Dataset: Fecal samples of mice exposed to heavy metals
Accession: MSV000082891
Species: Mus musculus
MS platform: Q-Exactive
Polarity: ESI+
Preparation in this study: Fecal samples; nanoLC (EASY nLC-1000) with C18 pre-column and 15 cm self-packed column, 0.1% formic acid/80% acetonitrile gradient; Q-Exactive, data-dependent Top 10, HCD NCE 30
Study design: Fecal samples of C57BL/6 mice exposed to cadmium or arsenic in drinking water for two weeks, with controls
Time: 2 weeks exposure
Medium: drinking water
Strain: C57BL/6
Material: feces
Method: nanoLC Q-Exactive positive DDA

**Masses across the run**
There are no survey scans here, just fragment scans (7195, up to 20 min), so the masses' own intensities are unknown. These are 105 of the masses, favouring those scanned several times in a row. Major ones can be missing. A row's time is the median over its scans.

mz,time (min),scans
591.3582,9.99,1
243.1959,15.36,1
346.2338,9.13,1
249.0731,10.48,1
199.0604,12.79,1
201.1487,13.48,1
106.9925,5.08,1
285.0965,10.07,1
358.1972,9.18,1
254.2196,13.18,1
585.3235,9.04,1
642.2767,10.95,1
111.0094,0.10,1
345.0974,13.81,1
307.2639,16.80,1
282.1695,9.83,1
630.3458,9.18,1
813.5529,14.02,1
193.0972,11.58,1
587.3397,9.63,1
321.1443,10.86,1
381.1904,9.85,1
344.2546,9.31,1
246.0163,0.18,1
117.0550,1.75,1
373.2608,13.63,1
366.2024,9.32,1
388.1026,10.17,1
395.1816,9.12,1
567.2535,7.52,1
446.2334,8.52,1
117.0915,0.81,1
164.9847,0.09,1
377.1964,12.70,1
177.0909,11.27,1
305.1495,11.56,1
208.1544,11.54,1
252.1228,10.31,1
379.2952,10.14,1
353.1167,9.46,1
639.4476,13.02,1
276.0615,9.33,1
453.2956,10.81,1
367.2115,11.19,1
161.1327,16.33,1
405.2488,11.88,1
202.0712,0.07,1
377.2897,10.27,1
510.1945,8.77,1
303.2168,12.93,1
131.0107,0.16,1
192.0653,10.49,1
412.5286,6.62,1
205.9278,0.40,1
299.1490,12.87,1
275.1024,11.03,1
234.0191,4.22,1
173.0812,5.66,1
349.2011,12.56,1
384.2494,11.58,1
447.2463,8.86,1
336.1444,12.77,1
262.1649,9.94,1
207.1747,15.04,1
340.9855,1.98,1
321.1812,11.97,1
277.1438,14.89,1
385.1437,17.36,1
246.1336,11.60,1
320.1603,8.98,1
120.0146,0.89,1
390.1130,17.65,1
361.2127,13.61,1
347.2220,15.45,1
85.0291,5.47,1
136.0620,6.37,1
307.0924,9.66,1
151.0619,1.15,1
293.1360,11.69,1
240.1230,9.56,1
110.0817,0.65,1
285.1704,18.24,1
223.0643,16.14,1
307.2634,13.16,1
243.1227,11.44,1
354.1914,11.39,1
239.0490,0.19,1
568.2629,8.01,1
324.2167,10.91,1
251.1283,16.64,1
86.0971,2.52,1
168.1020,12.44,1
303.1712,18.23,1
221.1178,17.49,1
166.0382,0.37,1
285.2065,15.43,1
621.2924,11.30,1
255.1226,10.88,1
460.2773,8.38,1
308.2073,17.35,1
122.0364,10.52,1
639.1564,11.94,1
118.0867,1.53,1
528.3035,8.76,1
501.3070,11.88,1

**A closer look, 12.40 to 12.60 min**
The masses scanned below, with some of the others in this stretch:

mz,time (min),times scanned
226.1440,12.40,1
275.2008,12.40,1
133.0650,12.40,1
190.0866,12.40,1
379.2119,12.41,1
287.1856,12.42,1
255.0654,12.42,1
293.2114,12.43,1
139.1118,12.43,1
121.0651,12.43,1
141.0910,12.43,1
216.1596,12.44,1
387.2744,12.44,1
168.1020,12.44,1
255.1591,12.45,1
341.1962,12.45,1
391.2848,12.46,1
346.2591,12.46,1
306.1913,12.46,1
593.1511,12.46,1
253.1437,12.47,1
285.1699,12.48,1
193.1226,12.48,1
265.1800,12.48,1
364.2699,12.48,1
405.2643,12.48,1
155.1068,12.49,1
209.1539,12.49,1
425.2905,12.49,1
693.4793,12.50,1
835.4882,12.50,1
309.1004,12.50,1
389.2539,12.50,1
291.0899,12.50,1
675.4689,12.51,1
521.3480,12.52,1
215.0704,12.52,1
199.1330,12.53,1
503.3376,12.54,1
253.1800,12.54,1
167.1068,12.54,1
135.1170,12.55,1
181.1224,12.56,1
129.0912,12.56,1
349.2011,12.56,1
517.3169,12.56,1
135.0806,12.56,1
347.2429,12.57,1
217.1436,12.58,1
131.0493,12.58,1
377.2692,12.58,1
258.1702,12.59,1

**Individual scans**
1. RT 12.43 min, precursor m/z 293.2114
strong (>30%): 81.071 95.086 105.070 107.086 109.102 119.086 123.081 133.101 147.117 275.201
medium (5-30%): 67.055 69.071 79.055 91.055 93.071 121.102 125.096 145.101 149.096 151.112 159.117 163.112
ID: Composition C18H29O3+; not identified further. Confidence 1.00. Likely class: Fatty Acyls.
Peak formulas, by exact mass:
- 67.055 C5H7+
- 69.071 C5H9+
- 79.055 C6H7+
- 81.071 C6H9+
- 91.055 C7H7+
- 93.071 C7H9+
- 95.086 C7H11+
- 105.070 C8H9+
- 107.086 C8H11+
- 109.102 C8H13+
- 119.086 C9H11+
- 121.102 C9H13+
- 123.081 C8H11O+
- 125.096 C8H13O+
- 133.101 C10H13+
- 145.101 C11H13+
- 147.117 C11H15+
- 149.096 C10H13O+
- 151.112 C10H15O+
- 159.117 C12H15+
- 163.112 C11H15O+
- 275.201 C18H27O2+

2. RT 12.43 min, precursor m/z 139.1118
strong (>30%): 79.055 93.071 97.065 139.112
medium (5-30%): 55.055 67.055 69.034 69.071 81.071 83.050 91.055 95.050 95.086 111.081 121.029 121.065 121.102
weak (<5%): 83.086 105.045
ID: Composition C9H15O+; not identified further. Confidence 1.00.
Peak formulas, by exact mass:
- 55.055 C4H7+
- 67.055 C5H7+
- 69.034 C4H5O+
- 69.071 C5H9+
- 79.055 C6H7+
- 81.071 C6H9+
- 83.050 C5H7O+
- 83.086 C6H11+
- 91.055 C7H7+
- 93.071 C7H9+
- 95.050 C6H7O+
- 95.086 C7H11+
- 97.065 C6H9O+
- 111.081 C7H11O+
- 121.102 C9H13+
- 139.112 C9H15O+ precursor

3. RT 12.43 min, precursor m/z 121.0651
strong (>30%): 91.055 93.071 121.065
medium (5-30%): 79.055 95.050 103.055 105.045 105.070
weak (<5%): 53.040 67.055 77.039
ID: Composition C8H9O+; not identified further. Confidence 1.00. Likely class: Benzene and substituted derivatives.
Peak formulas, by exact mass:
- 53.040 C4H5+
- 67.055 C5H7+
- 77.039 C6H5+
- 79.055 C6H7+
- 91.055 C7H7+
- 93.071 C7H9+
- 95.050 C6H7O+
- 103.055 C8H7+
- 121.065 C8H9O+ precursor

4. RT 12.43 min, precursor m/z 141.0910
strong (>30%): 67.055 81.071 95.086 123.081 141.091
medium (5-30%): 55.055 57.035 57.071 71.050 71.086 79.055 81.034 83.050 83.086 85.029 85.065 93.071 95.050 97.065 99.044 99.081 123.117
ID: Likely formula C8H12O2 ([M+H]+, ion C8H13O2+). Confidence 0.82.
Peak formulas, by exact mass:
- 55.055 C4H7+
- 57.035 C3H5O+
- 57.071 C4H9+
- 67.055 C5H7+
- 71.050 C4H7O+
- 71.086 C5H11+
- 79.055 C6H7+
- 81.034 C5H5O+
- 81.071 C6H9+
- 83.050 C5H7O+
- 83.086 C6H11+
- 85.029 C4H5O2+
- 85.065 C5H9O+
- 93.071 C7H9+
- 95.050 C6H7O+
- 95.086 C7H11+
- 97.065 C6H9O+
- 99.044 C5H7O2+
- 99.081 C6H11O+
- 123.081 C8H11O+
- 141.091 C8H13O2+ precursor

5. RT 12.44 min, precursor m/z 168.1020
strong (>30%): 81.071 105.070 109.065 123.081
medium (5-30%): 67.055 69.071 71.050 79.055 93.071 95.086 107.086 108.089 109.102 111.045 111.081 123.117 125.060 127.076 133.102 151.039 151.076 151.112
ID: Composition C9H14NO2+; not identified further. Confidence 1.00.
Chance of each structure:
- Azaspirodecanedione, O=C1CC2(CCCC2)CC(=O)N1 as [M+H]+: 0.08
- Hydrocinnamic acid, O=C(O)CCc1ccccc1 as [M+NH4]+: 0.06
- 2,5-Dihydrophenylalanine, NC(CC1=CCC=CC1)C(=O)O as [M+H]+: 0.03
- other: 0.83
Peak formulas, by exact mass:
- 67.055 C5H7+
- 69.071 C5H9+
- 71.050 C4H7O+
- 79.055 C6H7+
- 81.071 C6H9+
- 93.071 C7H9+
- 95.086 C7H11+
- 105.070 C8H9+
- 107.086 C8H11+
- 109.065 C7H9O+
- 109.102 C8H13+
- 111.045 C6H7O2+
- 111.081 C7H11O+
- 123.081 C8H11O+
- 125.060 C7H9O2+
- 127.076 C7H11O2+
- 151.076 C9H11O2+

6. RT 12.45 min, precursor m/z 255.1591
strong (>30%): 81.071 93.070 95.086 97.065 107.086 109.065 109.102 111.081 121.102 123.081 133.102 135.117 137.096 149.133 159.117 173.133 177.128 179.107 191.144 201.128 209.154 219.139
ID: Level 3: related to the [M+H-H2O]+ ion of Dihydroartemisinin, CC1CCC2C(C)C(O)OC3OC4(C)CCC1C32OO4, with -C (-12.0000 Da). Ion formula C14H23O4+. The formula is firmer than the structure.
Peak formulas, by exact mass:
- 81.071 C6H9+
- 93.070 C7H9+
- 95.086 C7H11+
- 97.065 C6H9O+
- 107.086 C8H11+
- 109.065 C7H9O+
- 109.102 C8H13+
- 111.081 C7H11O+
- 121.102 C9H13+
- 123.081 C8H11O+
- 133.102 C10H13+
- 135.117 C10H15+
- 137.096 C9H13O+
- 149.133 C11H17+
- 159.117 C12H15+
- 173.133 C13H17+
- 177.128 C12H17O+
- 179.107 C11H15O2+
- 191.144 C13H19O+
- 201.128 C14H17O+
- 209.154 C13H21O2+
- 219.139 C14H19O2+

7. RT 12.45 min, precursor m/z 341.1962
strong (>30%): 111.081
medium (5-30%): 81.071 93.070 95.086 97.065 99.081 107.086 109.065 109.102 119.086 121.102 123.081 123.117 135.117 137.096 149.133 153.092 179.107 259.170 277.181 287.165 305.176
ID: Composition C18H29O6+; not identified further. Confidence 0.98.
Peak formulas, by exact mass:
- 81.071 C6H9+
- 93.070 C7H9+
- 95.086 C7H11+
- 97.065 C6H9O+
- 99.081 C6H11O+
- 107.086 C8H11+
- 109.065 C7H9O+
- 109.102 C8H13+
- 111.081 C7H11O+
- 119.086 C9H11+
- 121.102 C9H13+
- 123.081 C8H11O+
- 123.117 C9H15+
- 135.117 C10H15+
- 137.096 C9H13O+
- 149.133 C11H17+
- 153.092 C9H13O2+
- 179.107 C11H15O2+
- 259.170 C17H23O2+
- 277.181 C17H25O3+
- 287.165 C18H23O3+
- 305.176 C18H25O4+

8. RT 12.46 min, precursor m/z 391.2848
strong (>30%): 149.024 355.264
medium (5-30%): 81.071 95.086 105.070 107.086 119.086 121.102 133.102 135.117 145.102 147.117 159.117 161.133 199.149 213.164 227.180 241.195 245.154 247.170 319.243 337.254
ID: cholic acid, C24H40O5, [M+H-H2O]+, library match (level 2). SMILES C12(C)C(O)CC3C(C(O)CC4CC(O)CCC43C)C1CCC2C(C)CCC(=O)O.
Peak formulas, by exact mass:
- 81.071 C6H9+
- 95.086 C7H11+
- 105.070 C8H9+
- 107.086 C8H11+
- 119.086 C9H11+
- 121.102 C9H13+
- 133.102 C10H13+
- 135.117 C10H15+
- 145.102 C11H13+
- 147.117 C11H15+
- 149.024 C8H5O3+
- 159.117 C12H15+
- 161.133 C12H17+
- 199.149 C15H19+
- 213.164 C16H21+
- 227.180 C17H23+
- 241.195 C18H25+
- 245.154 C16H21O2+
- 319.243 C24H31+
- 337.254 C24H33O+
- 355.264 C24H35O2+

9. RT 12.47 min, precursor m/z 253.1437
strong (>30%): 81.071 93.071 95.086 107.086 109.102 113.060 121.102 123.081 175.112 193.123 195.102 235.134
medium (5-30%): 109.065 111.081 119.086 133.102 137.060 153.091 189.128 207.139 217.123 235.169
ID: Composition C14H21O4+; not identified further. Confidence 0.99.
Peak formulas, by exact mass:
- 81.071 C6H9+
- 93.071 C7H9+
- 95.086 C7H11+
- 107.086 C8H11+
- 109.065 C7H9O+
- 109.102 C8H13+
- 111.081 C7H11O+
- 113.060 C6H9O2+
- 119.086 C9H11+
- 121.102 C9H13+
- 123.081 C8H11O+
- 133.102 C10H13+
- 137.060 C8H9O2+
- 153.091 C9H13O2+
- 175.112 C12H15O+
- 189.128 C13H17O+
- 193.123 C12H17O2+
- 195.102 C11H15O3+
- 207.139 C13H19O2+
- 217.123 C14H17O2+
- 235.134 C14H19O3+

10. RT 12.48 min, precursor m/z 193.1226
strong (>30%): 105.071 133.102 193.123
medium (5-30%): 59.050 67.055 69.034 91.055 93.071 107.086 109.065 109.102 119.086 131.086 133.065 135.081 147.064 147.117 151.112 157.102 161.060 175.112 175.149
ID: Composition C12H17O2+; not identified further. Confidence 1.00.
Peak formulas, by exact mass:
- 59.050 C3H7O+
- 67.055 C5H7+
- 69.034 C4H5O+
- 91.055 C7H7+
- 93.071 C7H9+
- 105.071 C8H9+
- 107.086 C8H11+
- 109.065 C7H9O+
- 109.102 C8H13+
- 119.086 C9H11+
- 131.086 C10H11+
- 133.065 C9H9O+
- 133.102 C10H13+
- 135.081 C9H11O+
- 147.117 C11H15+
- 151.112 C10H15O+
- 157.102 C12H13+
- 175.112 C12H15O+
- 193.123 C12H17O2+ precursor

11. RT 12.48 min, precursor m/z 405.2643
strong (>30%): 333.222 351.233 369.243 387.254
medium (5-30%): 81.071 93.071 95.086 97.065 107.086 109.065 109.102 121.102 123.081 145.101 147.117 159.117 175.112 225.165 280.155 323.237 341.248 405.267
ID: Level 3: related to the [M+H]+ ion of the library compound, CC(CCC(=O)O)C1CCC2C3C(=O)C(O)C4CC(O)CCC4(C)C3CCC12C, with -H2 (-2.0157 Da). That gives C24H36O5 ([M+H]+). The scaffold is a hypothesis.
Peak formulas, by exact mass:
- 81.071 C6H9+
- 93.071 C7H9+
- 95.086 C7H11+
- 107.086 C8H11+
- 109.102 C8H13+
- 121.102 C9H13+
- 123.081 C8H11O+
- 145.101 C11H13+
- 147.117 C11H15+
- 159.117 C12H15+
- 175.112 C12H15O+
- 225.165 C17H21+
- 323.237 C23H31O+
- 333.222 C24H29O+
- 341.248 C23H33O2+
- 351.233 C24H31O2+
- 369.243 C24H33O3+
- 387.254 C24H35O4+
- 405.267 C24H37O5+ precursor

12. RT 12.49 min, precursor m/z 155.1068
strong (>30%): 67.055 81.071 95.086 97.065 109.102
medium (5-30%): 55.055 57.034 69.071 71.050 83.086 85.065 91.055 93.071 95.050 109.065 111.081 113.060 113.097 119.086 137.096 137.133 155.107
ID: Composition C9H15O2+; not identified further. Confidence 1.00.
Peak formulas, by exact mass:
- 55.055 C4H7+
- 57.034 C3H5O+
- 67.055 C5H7+
- 69.071 C5H9+
- 71.050 C4H7O+
- 81.071 C6H9+
- 83.086 C6H11+
- 85.065 C5H9O+
- 91.055 C7H7+
- 93.071 C7H9+
- 95.050 C6H7O+
- 95.086 C7H11+
- 97.065 C6H9O+
- 109.065 C7H9O+
- 109.102 C8H13+
- 111.081 C7H11O+
- 113.060 C6H9O2+
- 113.097 C7H13O+
- 119.086 C9H11+
- 137.096 C9H13O+
- 155.107 C9H15O2+ precursor

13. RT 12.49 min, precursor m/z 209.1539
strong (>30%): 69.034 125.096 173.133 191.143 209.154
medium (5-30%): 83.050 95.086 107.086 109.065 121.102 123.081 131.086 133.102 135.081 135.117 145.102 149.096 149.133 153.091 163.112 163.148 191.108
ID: Composition C13H21O2+; not identified further. Confidence 1.00.
Peak formulas, by exact mass:
- 69.034 C4H5O+
- 83.050 C5H7O+
- 95.086 C7H11+
- 107.086 C8H11+
- 109.065 C7H9O+
- 121.102 C9H13+
- 123.081 C8H11O+
- 125.096 C8H13O+
- 131.086 C10H11+
- 133.102 C10H13+
- 135.081 C9H11O+
- 135.117 C10H15+
- 145.102 C11H13+
- 149.096 C10H13O+
- 149.133 C11H17+
- 153.091 C9H13O2+
- 163.112 C11H15O+
- 163.148 C12H19+
- 173.133 C13H17+
- 191.143 C13H19O+
- 209.154 C13H21O2+ precursor

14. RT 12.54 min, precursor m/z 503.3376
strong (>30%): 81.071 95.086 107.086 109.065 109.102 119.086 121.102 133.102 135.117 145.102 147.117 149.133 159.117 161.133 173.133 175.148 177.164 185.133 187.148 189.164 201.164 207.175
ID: Composition C30H47O6+; not identified further. Confidence 1.00. Likely class: Prenol lipids.
Peak formulas, by exact mass:
- 81.071 C6H9+
- 95.086 C7H11+
- 107.086 C8H11+
- 109.065 C7H9O+
- 109.102 C8H13+
- 119.086 C9H11+
- 121.102 C9H13+
- 133.102 C10H13+
- 135.117 C10H15+
- 145.102 C11H13+
- 147.117 C11H15+
- 149.133 C11H17+
- 159.117 C12H15+
- 161.133 C12H17+
- 173.133 C13H17+
- 175.148 C13H19+
- 177.164 C13H21+
- 185.133 C14H17+
- 187.148 C14H19+
- 189.164 C14H21+
- 201.164 C15H21+
- 207.175 C14H23O+

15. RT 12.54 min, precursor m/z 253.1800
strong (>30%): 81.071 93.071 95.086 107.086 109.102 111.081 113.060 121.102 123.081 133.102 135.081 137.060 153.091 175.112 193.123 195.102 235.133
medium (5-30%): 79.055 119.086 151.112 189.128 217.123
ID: Likely formula C15H24O3 ([M+H]+, ion C15H25O3+). Confidence 0.84.
Peak formulas, by exact mass:
- 79.055 C6H7+
- 81.071 C6H9+
- 93.071 C7H9+
- 95.086 C7H11+
- 107.086 C8H11+
- 109.102 C8H13+
- 111.081 C7H11O+
- 113.060 C6H9O2+
- 119.086 C9H11+
- 121.102 C9H13+
- 123.081 C8H11O+
- 133.102 C10H13+
- 135.081 C9H11O+
- 137.060 C8H9O2+
- 151.112 C10H15O+
- 153.091 C9H13O2+
- 175.112 C12H15O+
- 189.128 C13H17O+
- 193.123 C12H17O2+
- 195.102 C11H15O3+

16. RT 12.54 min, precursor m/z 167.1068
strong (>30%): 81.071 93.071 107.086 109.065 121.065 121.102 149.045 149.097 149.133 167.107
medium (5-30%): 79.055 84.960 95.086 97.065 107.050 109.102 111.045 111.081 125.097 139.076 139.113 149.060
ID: Composition C10H15O2+; not identified further. Confidence 1.00.
Peak formulas, by exact mass:
- 79.055 C6H7+
- 81.071 C6H9+
- 93.071 C7H9+
- 95.086 C7H11+
- 97.065 C6H9O+
- 107.050 C7H7O+
- 107.086 C8H11+
- 109.065 C7H9O+
- 109.102 C8H13+
- 111.045 C6H7O2+
- 111.081 C7H11O+
- 121.065 C8H9O+
- 121.102 C9H13+
- 125.097 C8H13O+
- 139.076 C8H11O2+
- 139.113 C9H15O+
- 149.097 C10H13O+
- 167.107 C10H15O2+ precursor

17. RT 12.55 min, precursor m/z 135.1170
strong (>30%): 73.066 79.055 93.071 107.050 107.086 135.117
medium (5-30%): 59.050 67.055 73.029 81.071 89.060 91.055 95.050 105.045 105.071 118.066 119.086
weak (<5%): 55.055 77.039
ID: Composition C10H15+; not identified further. Confidence 1.00.
Peak formulas, by exact mass:
- 55.055 C4H7+
- 67.055 C5H7+
- 77.039 C6H5+
- 79.055 C6H7+
- 81.071 C6H9+
- 91.055 C7H7+
- 93.071 C7H9+
- 105.071 C8H9+
- 107.086 C8H11+
- 119.086 C9H11+
- 135.117 C10H15+ precursor

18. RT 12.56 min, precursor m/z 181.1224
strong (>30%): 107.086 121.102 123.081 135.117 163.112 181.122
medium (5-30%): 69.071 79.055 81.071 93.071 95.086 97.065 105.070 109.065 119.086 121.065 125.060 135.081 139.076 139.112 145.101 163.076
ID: Composition C11H17O2+; not identified further. Confidence 1.00.
Peak formulas, by exact mass:
- 69.071 C5H9+
- 79.055 C6H7+
- 81.071 C6H9+
- 93.071 C7H9+
- 95.086 C7H11+
- 97.065 C6H9O+
- 105.070 C8H9+
- 107.086 C8H11+
- 109.065 C7H9O+
- 119.086 C9H11+
- 121.065 C8H9O+
- 121.102 C9H13+
- 123.081 C8H11O+
- 125.060 C7H9O2+
- 135.081 C9H11O+
- 135.117 C10H15+
- 139.076 C8H11O2+
- 139.112 C9H15O+
- 145.101 C11H13+
- 163.112 C11H15O+
- 181.122 C11H17O2+ precursor

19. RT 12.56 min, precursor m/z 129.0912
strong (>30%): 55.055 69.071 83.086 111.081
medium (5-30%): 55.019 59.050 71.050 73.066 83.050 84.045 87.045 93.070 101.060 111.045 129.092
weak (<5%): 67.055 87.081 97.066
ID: Likely formula C7H12O2 ([M+H]+, ion C7H13O2+). Confidence 0.90.
Peak formulas, by exact mass:
- 55.019 C3H3O+
- 55.055 C4H7+
- 59.050 C3H7O+
- 67.055 C5H7+
- 69.071 C5H9+
- 71.050 C4H7O+
- 73.066 C4H9O+
- 83.050 C5H7O+
- 83.086 C6H11+
- 87.045 C4H7O2+
- 87.081 C5H11O+
- 93.070 C7H9+
- 97.066 C6H9O+
- 101.060 C5H9O2+
- 111.081 C7H11O+
- 129.092 C7H13O2+ precursor

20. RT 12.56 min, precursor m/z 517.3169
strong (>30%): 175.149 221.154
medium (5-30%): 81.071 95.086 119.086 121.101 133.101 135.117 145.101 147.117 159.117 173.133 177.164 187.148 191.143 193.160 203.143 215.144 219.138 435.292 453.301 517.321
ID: Likely formula C30H44O7 ([M+H]+, ion C30H45O7+). Confidence 0.93. Likely class: Prenol lipids.
Peak formulas, by exact mass:
- 81.071 C6H9+
- 95.086 C7H11+
- 119.086 C9H11+
- 121.101 C9H13+
- 133.101 C10H13+
- 135.117 C10H15+
- 145.101 C11H13+
- 147.117 C11H15+
- 159.117 C12H15+
- 173.133 C13H17+
- 175.149 C13H19+
- 177.164 C13H21+
- 187.148 C14H19+
- 191.143 C13H19O+
- 193.160 C13H21O+
- 203.143 C14H19O+
- 215.144 C15H19O+
- 219.138 C14H19O2+
- 221.154 C14H21O2+
- 435.292 C29H39O3+
- 453.301 C29H41O4+
- 517.321 C30H45O7+ precursor

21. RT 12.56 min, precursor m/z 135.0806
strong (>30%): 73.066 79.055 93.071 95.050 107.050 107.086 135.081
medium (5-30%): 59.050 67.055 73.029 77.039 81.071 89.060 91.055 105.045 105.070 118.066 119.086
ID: Composition C9H11O+; not identified further. Confidence 1.00.
Peak formulas, by exact mass:
- 59.050 C3H7O+
- 67.055 C5H7+
- 77.039 C6H5+
- 79.055 C6H7+
- 81.071 C6H9+
- 91.055 C7H7+
- 93.071 C7H9+
- 95.050 C6H7O+
- 105.070 C8H9+
- 107.050 C7H7O+
- 107.086 C8H11+
- 135.081 C9H11O+ precursor

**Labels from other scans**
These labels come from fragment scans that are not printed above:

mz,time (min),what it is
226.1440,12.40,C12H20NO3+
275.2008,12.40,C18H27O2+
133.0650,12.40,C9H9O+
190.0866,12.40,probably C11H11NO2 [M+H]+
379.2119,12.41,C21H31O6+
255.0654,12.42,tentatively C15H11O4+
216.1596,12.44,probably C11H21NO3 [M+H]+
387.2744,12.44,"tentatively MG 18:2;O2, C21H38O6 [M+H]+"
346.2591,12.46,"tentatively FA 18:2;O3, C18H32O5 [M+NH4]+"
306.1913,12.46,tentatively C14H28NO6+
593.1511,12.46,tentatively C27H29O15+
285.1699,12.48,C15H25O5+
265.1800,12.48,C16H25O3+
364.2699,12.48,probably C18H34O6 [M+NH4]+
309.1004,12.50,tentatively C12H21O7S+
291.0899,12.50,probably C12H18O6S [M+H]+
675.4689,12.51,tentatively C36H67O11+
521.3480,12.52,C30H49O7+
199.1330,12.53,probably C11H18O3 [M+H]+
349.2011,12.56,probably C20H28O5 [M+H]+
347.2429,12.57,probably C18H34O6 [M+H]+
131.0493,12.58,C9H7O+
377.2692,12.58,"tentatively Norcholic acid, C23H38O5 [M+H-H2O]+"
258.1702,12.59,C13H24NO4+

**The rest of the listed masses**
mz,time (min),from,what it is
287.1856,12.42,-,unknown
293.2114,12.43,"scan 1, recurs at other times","C18H29O3+ (perhaps background, or a peak's tail)"
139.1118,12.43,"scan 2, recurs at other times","C9H15O+ (perhaps background, or a peak's tail)"
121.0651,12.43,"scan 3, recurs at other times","C8H9O+ (perhaps background, or a peak's tail)"
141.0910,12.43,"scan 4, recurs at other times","probably C8H12O2 [M+H]+ (perhaps background, or a peak's tail)"
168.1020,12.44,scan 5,C9H14NO2+
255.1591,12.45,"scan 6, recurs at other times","C14H23O4+ (perhaps background, or a peak's tail)"
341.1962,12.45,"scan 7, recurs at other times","C18H29O6+ (perhaps background, or a peak's tail)"
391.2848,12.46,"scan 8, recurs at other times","putatively cholic acid, C24H40O5 [M+H-H2O]+ (perhaps background, or a peak's tail)"
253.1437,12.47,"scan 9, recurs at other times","C14H21O4+ (perhaps background, or a peak's tail)"
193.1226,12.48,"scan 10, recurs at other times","C12H17O2+ (perhaps background, or a peak's tail)"
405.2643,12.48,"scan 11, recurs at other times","probably C24H36O5 [M+H]+ (perhaps background, or a peak's tail)"
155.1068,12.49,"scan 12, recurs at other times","C9H15O2+ (perhaps background, or a peak's tail)"
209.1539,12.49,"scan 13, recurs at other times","C13H21O2+ (perhaps background, or a peak's tail)"
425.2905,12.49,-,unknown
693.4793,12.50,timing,probably [2M+H]+ of the molecule that gives 347.2429 (C18H34O6)
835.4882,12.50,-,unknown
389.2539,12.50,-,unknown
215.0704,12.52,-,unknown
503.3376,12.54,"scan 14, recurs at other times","C30H47O6+ (perhaps background, or a peak's tail)"
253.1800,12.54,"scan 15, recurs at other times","probably C15H24O3 [M+H]+ (perhaps background, or a peak's tail)"
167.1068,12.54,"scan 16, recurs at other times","C10H15O2+ (perhaps background, or a peak's tail)"
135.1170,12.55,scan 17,C10H15+
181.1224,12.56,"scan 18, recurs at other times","C11H17O2+ (perhaps background, or a peak's tail)"
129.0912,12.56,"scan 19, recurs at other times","probably C7H12O2 [M+H]+ (perhaps background, or a peak's tail)"
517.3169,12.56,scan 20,probably C30H44O7 [M+H]+
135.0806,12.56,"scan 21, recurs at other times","C9H11O+ (perhaps background, or a peak's tail)"
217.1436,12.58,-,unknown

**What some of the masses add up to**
- At 12.57 min, 2 masses probably come from one molecule, C18H34O6: 347.2429 [M+H]+ and 693.4793 [2M+H]+.